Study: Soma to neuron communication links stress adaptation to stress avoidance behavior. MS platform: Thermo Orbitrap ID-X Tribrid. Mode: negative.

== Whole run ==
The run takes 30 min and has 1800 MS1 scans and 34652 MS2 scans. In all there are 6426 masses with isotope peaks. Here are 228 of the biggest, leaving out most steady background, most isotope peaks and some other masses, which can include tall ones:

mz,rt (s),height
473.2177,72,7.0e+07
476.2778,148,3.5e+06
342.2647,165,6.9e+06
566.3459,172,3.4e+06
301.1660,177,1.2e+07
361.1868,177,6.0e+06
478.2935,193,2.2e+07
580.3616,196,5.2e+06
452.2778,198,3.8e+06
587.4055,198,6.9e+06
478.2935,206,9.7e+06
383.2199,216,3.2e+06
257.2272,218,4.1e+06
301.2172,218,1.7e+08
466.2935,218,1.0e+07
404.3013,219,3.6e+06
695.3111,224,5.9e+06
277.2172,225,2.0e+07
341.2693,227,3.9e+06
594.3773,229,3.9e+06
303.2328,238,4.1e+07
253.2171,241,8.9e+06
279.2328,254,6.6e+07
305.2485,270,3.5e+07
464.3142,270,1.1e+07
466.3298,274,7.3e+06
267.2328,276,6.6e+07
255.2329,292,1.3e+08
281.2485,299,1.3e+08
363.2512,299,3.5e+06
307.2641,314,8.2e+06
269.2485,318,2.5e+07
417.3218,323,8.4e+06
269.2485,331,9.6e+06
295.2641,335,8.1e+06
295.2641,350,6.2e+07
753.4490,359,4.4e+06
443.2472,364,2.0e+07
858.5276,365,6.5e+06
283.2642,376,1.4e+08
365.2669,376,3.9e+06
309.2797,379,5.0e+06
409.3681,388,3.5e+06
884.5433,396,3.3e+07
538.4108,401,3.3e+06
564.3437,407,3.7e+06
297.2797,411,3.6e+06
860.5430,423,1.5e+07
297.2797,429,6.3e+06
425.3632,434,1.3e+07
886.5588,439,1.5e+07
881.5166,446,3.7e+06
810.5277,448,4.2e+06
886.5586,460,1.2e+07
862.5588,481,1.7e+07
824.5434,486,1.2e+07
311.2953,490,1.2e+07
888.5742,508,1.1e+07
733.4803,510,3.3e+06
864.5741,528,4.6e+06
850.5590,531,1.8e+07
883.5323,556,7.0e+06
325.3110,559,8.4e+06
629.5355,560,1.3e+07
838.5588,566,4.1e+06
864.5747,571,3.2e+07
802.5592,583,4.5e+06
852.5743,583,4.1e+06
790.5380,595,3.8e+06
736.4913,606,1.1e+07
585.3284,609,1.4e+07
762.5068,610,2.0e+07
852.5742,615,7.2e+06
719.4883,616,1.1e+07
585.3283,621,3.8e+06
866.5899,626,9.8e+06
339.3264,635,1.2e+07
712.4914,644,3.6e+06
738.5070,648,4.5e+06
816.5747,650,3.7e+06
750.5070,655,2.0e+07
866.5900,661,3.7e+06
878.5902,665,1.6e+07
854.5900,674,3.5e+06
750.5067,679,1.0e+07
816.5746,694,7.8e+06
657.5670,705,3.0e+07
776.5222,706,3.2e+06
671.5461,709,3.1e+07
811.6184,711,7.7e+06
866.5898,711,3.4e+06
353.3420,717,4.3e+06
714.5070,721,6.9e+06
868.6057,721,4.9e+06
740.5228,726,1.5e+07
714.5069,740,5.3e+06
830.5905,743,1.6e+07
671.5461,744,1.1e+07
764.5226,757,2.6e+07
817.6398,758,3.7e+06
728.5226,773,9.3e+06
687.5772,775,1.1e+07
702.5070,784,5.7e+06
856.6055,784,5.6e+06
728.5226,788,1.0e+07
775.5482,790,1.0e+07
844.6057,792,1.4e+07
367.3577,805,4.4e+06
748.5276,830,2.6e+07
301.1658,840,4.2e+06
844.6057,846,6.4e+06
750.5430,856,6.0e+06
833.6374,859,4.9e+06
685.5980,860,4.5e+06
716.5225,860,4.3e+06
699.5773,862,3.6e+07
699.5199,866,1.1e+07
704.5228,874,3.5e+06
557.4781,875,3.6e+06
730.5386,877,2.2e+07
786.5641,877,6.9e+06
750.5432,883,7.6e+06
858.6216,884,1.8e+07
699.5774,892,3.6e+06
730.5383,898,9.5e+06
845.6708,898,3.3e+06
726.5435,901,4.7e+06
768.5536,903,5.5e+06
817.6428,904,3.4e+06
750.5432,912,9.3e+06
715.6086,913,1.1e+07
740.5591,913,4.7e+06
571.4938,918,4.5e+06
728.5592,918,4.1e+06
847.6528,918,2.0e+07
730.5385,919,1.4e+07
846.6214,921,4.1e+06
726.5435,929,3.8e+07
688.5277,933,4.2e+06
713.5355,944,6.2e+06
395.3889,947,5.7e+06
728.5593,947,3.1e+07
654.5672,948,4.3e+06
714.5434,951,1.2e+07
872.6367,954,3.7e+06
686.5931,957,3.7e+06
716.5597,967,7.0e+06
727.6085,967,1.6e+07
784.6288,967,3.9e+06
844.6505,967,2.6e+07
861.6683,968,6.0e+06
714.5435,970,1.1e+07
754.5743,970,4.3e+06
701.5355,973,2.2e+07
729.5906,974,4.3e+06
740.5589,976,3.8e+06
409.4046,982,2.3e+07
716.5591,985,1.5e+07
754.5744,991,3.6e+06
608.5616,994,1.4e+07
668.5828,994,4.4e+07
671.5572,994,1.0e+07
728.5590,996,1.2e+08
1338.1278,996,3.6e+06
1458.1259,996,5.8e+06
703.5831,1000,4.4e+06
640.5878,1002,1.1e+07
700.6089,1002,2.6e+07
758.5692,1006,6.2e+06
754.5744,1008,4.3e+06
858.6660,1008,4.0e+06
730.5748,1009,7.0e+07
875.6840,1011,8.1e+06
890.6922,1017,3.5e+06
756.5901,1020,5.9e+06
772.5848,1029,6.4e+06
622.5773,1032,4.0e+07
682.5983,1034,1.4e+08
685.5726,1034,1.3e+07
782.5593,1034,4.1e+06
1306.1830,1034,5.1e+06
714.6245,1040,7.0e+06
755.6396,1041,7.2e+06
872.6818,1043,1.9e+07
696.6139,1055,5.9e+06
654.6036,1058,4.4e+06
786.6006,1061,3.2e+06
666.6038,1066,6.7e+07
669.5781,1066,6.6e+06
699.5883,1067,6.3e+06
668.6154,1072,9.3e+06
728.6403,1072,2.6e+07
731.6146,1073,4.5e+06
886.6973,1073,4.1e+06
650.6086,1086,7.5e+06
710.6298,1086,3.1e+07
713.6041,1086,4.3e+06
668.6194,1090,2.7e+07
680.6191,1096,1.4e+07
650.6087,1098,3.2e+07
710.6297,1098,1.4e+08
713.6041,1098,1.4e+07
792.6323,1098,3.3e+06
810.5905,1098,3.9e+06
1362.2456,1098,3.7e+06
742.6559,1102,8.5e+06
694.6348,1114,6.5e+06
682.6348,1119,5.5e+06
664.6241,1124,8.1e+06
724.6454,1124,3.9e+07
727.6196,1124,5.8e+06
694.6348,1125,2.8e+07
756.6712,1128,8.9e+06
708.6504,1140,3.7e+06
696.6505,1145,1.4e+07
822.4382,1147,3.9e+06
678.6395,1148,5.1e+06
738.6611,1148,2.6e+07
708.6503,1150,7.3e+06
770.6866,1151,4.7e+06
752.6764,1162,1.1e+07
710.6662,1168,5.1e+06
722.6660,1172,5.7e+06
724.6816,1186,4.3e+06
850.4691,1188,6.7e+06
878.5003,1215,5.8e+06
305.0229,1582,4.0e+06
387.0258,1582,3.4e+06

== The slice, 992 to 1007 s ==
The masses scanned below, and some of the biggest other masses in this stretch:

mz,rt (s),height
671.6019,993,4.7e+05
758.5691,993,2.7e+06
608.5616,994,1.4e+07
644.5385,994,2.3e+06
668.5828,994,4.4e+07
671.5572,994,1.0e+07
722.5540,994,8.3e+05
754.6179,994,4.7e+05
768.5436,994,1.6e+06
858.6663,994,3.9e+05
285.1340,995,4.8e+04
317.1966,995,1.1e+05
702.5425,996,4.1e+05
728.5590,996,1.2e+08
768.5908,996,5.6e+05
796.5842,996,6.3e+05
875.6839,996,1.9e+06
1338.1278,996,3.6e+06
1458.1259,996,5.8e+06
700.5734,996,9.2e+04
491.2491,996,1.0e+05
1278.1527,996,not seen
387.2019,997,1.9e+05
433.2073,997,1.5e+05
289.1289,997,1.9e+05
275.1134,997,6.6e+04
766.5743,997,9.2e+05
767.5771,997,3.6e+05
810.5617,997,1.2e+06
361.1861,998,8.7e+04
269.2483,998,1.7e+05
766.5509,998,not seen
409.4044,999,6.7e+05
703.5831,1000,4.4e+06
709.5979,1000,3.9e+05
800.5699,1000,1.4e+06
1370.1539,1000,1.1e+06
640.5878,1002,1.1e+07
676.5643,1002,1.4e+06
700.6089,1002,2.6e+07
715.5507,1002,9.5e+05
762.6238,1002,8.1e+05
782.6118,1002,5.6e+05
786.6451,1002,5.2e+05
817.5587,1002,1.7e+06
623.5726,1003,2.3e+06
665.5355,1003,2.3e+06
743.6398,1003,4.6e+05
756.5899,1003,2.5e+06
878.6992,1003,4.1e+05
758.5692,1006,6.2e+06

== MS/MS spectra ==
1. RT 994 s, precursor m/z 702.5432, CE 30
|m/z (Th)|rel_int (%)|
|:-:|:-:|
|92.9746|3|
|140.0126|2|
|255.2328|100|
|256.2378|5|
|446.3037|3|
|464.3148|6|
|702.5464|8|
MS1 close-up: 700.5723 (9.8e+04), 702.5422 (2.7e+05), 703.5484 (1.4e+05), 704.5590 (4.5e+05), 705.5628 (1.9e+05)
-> The ion is C39H77NO7P-. Confidence 0.99. Likely class: Glycerophospholipids.
Peak formulas, by exact mass:
m/z 255.2328 C16H31O2-
m/z 464.3148 C23H47NO6P-
m/z 702.5464 C39H77NO7P- precursor

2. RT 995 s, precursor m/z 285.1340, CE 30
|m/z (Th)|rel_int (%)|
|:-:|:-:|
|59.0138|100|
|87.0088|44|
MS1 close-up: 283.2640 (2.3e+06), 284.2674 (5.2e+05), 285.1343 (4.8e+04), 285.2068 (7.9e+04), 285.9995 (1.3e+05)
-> The ion is C14H21O6-. Confidence 0.98.
Peak formulas, by exact mass:
m/z 59.0138 C2H3O2-
m/z 87.0088 C3H3O3-

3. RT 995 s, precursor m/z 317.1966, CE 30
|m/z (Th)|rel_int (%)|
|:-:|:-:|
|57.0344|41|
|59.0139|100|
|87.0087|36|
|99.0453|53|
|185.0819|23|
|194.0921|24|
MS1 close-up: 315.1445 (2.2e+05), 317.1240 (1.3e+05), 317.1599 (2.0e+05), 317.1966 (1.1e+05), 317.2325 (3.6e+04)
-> The ion is C16H29O6-. Confidence 0.98.
Peak formulas, by exact mass:
m/z 57.0344 C3H5O-
m/z 59.0139 C2H3O2-
m/z 87.0087 C3H3O3-
m/z 99.0453 C5H7O2-
m/z 185.0819 C9H13O4-

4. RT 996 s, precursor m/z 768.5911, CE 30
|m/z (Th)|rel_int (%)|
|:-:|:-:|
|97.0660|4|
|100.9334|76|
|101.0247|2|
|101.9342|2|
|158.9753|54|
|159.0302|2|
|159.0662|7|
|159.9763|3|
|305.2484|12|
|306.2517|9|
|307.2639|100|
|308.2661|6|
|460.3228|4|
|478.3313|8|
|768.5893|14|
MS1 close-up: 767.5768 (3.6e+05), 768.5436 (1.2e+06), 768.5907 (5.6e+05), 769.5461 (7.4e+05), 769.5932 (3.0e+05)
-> C44H83NO7P-; most likely C44H84NO7P as [M-H]-. No structure assigned. Much of the strong signal is not assigned to this ion. The spectrum may be mixed.

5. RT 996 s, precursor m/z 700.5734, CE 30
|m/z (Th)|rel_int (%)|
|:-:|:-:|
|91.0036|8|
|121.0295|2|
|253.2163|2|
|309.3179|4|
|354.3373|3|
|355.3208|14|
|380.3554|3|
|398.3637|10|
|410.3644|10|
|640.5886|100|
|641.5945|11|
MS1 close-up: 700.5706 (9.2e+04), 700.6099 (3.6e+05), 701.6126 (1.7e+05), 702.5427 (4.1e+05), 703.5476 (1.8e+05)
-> Ion formula probably C40H78NO8-. Confidence 0.51. The spectrum may be mixed.
Peak formulas, by exact mass:
m/z 91.0036 C2H3O4-
m/z 355.3208 C22H43O3-
m/z 398.3637 C24H48NO3-
m/z 410.3644 C25H48NO3-

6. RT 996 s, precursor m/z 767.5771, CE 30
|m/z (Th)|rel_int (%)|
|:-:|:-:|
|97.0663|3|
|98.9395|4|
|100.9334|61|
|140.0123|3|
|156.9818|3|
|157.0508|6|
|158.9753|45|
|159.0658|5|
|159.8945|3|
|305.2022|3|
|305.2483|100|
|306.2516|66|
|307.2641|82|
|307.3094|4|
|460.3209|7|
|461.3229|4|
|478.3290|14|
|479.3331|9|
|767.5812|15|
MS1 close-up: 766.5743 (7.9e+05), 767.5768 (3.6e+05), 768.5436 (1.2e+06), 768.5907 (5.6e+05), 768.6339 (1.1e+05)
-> Tentatively the lipid PC O-36:4 (C44H82NO7P, [M-H]-). The selected precursor is its M+1 isotope peak. Confidence 0.65.

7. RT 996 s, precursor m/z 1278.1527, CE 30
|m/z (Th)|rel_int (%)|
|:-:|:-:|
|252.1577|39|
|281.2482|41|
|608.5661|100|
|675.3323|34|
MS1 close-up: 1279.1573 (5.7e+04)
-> Ion formula probably C78H153N2O10-. This ion alone may not settle the call. Much of the strong signal is not assigned to this ion.

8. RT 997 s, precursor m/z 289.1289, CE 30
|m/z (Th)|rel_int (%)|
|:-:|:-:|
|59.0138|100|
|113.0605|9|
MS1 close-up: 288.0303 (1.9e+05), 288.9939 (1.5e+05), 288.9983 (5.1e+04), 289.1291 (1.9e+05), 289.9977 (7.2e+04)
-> Ion formula probably C13H21O7-. Confidence 0.74. The spectrum may be mixed.
Peak formulas, by exact mass:
m/z 59.0138 C2H3O2-
m/z 113.0605 C6H9O2-

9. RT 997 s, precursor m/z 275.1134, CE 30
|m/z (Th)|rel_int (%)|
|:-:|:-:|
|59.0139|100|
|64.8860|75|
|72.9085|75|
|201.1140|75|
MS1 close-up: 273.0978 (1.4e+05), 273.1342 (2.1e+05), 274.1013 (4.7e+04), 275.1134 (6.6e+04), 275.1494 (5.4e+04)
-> Ion formula probably C12H19O7-. Confidence 0.54.
Peak formulas, by exact mass:
m/z 59.0139 C2H3O2-
m/z 201.1140 C10H17O4- loss of C2H2O3

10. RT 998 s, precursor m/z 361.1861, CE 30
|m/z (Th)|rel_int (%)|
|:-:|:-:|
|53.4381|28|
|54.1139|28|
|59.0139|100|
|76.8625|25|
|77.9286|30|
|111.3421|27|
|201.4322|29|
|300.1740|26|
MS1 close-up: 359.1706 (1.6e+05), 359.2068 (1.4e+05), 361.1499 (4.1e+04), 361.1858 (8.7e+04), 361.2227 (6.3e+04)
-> Ion formula probably C17H29O8-. Much of the strong signal is not assigned to this ion. The spectrum may be mixed.

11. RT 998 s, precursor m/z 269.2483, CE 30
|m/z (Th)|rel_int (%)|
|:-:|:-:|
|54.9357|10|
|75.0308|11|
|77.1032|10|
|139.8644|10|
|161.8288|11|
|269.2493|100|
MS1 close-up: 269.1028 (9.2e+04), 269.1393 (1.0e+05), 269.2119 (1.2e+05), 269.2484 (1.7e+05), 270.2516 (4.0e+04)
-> Ion formula probably C17H33O2-. A better scan would help confirm this. The spectrum may be mixed.

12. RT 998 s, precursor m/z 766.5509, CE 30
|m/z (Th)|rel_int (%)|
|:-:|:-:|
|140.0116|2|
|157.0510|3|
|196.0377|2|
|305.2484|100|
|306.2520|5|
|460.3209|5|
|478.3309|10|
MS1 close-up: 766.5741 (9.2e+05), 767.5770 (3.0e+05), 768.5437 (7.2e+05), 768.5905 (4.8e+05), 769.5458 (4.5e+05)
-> Ion formula probably C41H82ClNO7P-. This ion alone may not settle the call. Confidence 0.56.
Peak formulas, by exact mass:
m/z 305.2484 C20H33O2-

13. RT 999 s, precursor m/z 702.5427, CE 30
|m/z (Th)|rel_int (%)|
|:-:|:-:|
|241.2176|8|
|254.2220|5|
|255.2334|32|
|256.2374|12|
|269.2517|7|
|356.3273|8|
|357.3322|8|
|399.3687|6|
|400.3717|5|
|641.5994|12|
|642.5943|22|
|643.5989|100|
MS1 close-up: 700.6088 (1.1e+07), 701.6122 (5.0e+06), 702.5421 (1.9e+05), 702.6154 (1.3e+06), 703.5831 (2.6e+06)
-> Ion formula probably C39H77NO7P-. Much of the strong signal is not assigned to this ion. The spectrum may be mixed.

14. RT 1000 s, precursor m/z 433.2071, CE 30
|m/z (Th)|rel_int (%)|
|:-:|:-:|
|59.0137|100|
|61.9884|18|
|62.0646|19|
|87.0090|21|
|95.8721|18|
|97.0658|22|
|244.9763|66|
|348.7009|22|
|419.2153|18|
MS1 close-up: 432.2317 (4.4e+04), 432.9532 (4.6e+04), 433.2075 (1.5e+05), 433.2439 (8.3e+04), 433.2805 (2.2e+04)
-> Ion formula probably C20H33O10-. A better scan would help confirm this. Much of the strong signal is not assigned to this ion. The spectrum may be mixed.

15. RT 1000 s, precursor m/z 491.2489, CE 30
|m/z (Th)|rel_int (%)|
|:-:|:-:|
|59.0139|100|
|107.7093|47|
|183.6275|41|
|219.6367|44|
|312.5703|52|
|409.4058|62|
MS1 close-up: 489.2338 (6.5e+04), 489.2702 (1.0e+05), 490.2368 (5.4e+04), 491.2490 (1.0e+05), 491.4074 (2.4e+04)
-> Ion formula probably C23H39O11-. This ion alone may not settle the call. Much of the strong signal is not assigned to this ion.

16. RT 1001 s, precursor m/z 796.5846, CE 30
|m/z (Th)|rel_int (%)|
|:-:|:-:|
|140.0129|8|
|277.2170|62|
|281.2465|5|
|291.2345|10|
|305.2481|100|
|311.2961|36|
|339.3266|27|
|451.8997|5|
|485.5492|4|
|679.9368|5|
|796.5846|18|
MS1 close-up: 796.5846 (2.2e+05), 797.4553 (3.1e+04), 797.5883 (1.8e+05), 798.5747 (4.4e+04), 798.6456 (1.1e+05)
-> [M-H]- of PE 40:3, C45H84NO8P (rule-based lipid annotation).
Peak formulas, by exact mass:
m/z 277.2170 C18H29O2-
m/z 305.2481 C20H33O2-
m/z 311.2961 C20H39O2-
m/z 339.3266 C22H43O2-
m/z 796.5846 C45H83NO8P- precursor

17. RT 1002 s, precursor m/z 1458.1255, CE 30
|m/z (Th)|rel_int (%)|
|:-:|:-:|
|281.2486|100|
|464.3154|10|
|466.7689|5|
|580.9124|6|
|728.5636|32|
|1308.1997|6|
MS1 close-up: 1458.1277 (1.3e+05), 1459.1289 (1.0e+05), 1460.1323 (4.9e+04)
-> Likely the lipid PE O-36:2 (C41H80NO7P, [2M-H]-). This ion alone may not settle the call. Confidence 0.81.
Peak formulas, by exact mass:
m/z 281.2486 C18H33O2-
m/z 1308.1997 C80H159N2O10-

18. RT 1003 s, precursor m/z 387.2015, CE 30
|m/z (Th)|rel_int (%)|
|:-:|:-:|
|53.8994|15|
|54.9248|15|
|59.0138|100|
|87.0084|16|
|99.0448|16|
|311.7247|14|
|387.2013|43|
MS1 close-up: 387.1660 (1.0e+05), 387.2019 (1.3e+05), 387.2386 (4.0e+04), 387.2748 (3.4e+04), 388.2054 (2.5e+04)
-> The ion is C19H31O8-. Confidence 0.99.
Peak formulas, by exact mass:
m/z 59.0138 C2H3O2-
m/z 87.0084 C3H3O3-
m/z 99.0448 C5H7O2-
m/z 387.2013 C19H31O8- precursor

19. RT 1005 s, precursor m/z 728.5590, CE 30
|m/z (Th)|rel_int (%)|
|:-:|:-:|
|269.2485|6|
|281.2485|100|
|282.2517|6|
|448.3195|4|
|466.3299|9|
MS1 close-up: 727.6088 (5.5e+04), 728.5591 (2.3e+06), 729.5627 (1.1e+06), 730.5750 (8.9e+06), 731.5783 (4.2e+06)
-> Appears at about the same time as scan 17, and the two masses fit one molecule, C41H80NO7P, as [2M-H]- there and [M-H]- here. The ion is then C41H79NO7P-.
Peak formulas, by exact mass:
m/z 269.2485 C17H33O2-
m/z 281.2485 C18H33O2-
m/z 448.3195 C23H47NO5P-
m/z 466.3299 C23H49NO6P-

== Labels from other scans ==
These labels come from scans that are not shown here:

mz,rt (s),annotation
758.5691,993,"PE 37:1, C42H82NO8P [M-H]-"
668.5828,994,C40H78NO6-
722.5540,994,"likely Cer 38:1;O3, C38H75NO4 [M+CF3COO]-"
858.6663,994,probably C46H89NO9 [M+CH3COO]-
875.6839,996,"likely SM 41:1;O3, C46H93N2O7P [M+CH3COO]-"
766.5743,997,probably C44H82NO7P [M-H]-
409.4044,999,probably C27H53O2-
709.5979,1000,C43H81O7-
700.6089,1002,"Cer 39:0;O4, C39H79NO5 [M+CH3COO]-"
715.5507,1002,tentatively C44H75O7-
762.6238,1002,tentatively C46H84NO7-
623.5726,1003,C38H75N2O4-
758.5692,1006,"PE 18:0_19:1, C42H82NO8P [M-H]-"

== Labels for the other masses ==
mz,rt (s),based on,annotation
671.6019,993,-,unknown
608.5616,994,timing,probably [M-H]- of the molecule that gives 722.5540 (likely Cer 38:1;O3)
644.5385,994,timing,probably [M+Cl]- of the molecule that gives 722.5540 (likely Cer 38:1;O3)
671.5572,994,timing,probably [M+NO3]- of the molecule that gives 722.5540 (likely Cer 38:1;O3)
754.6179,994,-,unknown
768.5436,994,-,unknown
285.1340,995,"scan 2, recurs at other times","C14H21O6- (perhaps background, or a peak's tail)"
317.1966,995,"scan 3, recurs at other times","C16H29O6- (perhaps background, or a peak's tail)"
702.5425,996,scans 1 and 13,C39H77NO7P-
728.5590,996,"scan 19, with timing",probably [M-H]- of the molecule that gives 1458.1259 (likely PE O-36:2)
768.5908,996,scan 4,probably C44H84NO7P [M-H]- (the spectrum may be mixed)
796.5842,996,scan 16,"PE 40:3, C45H84NO8P [M-H]-"
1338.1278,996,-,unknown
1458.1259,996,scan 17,"likely PE O-36:2, C41H80NO7P [2M-H]-"
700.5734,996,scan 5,tentatively C40H78NO8- (the spectrum may be mixed)
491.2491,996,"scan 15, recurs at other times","tentatively C23H39O11- (the spectrum may be mixed) (perhaps background, or a peak's tail)"
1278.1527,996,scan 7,"tentatively C78H153N2O10- (the spectrum may be mixed) (not in the survey scan, so doubtful)"
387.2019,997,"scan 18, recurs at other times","C19H31O8- (perhaps background, or a peak's tail)"
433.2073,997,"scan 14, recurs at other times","tentatively C20H33O10- (the spectrum may be mixed) (perhaps background, or a peak's tail)"
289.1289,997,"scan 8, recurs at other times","tentatively C13H21O7- (the spectrum may be mixed) (perhaps background, or a peak's tail)"
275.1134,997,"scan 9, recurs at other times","tentatively C12H19O7- (perhaps background, or a peak's tail)"
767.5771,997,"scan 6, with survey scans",probably an isotope peak of 766.5743
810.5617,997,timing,probably [M-H+CH3COONa]- of the molecule that gives 1458.1259 (likely PE O-36:2)
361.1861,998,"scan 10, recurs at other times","tentatively C17H29O8- (the spectrum may be mixed) (perhaps background, or a peak's tail)"
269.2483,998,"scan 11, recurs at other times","tentatively C17H33O2- (the spectrum may be mixed) (perhaps background, or a peak's tail)"
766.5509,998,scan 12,"tentatively C41H82ClNO7P- (not in the survey scan, so doubtful)"
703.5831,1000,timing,probably [M+NO3]- of the molecule that gives 700.6089 (Cer 39:0;O4)
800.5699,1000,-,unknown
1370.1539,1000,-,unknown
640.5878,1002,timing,probably [M-H]- of the molecule that gives 700.6089 (Cer 39:0;O4)
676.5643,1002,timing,probably [M+Cl]- of the molecule that gives 700.6089 (Cer 39:0;O4)
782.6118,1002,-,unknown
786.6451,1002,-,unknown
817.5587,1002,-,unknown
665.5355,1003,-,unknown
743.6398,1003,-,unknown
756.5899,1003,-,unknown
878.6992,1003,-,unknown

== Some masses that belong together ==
- At 994 s, 4 masses probably come from one molecule, likely Cer 38:1;O3 (C38H75NO4): 722.5540 [M+CF3COO]-, 608.5616 [M-H]-, 644.5385 [M+Cl]- and 671.5572 [M+NO3]-.
- At 996 s, 3 masses probably come from one molecule, likely PE O-36:2 (C41H80NO7P): 1458.1259 [2M-H]-, 728.5590 [M-H]- and 810.5617 [M-H+CH3COONa]-.
- At 1002 s, 4 masses probably come from one molecule, Cer 39:0;O4 (C39H79NO5): 700.6089 [M+CH3COO]-, 640.5878 [M-H]-, 676.5643 [M+Cl]- and 703.5831 [M+NO3]-.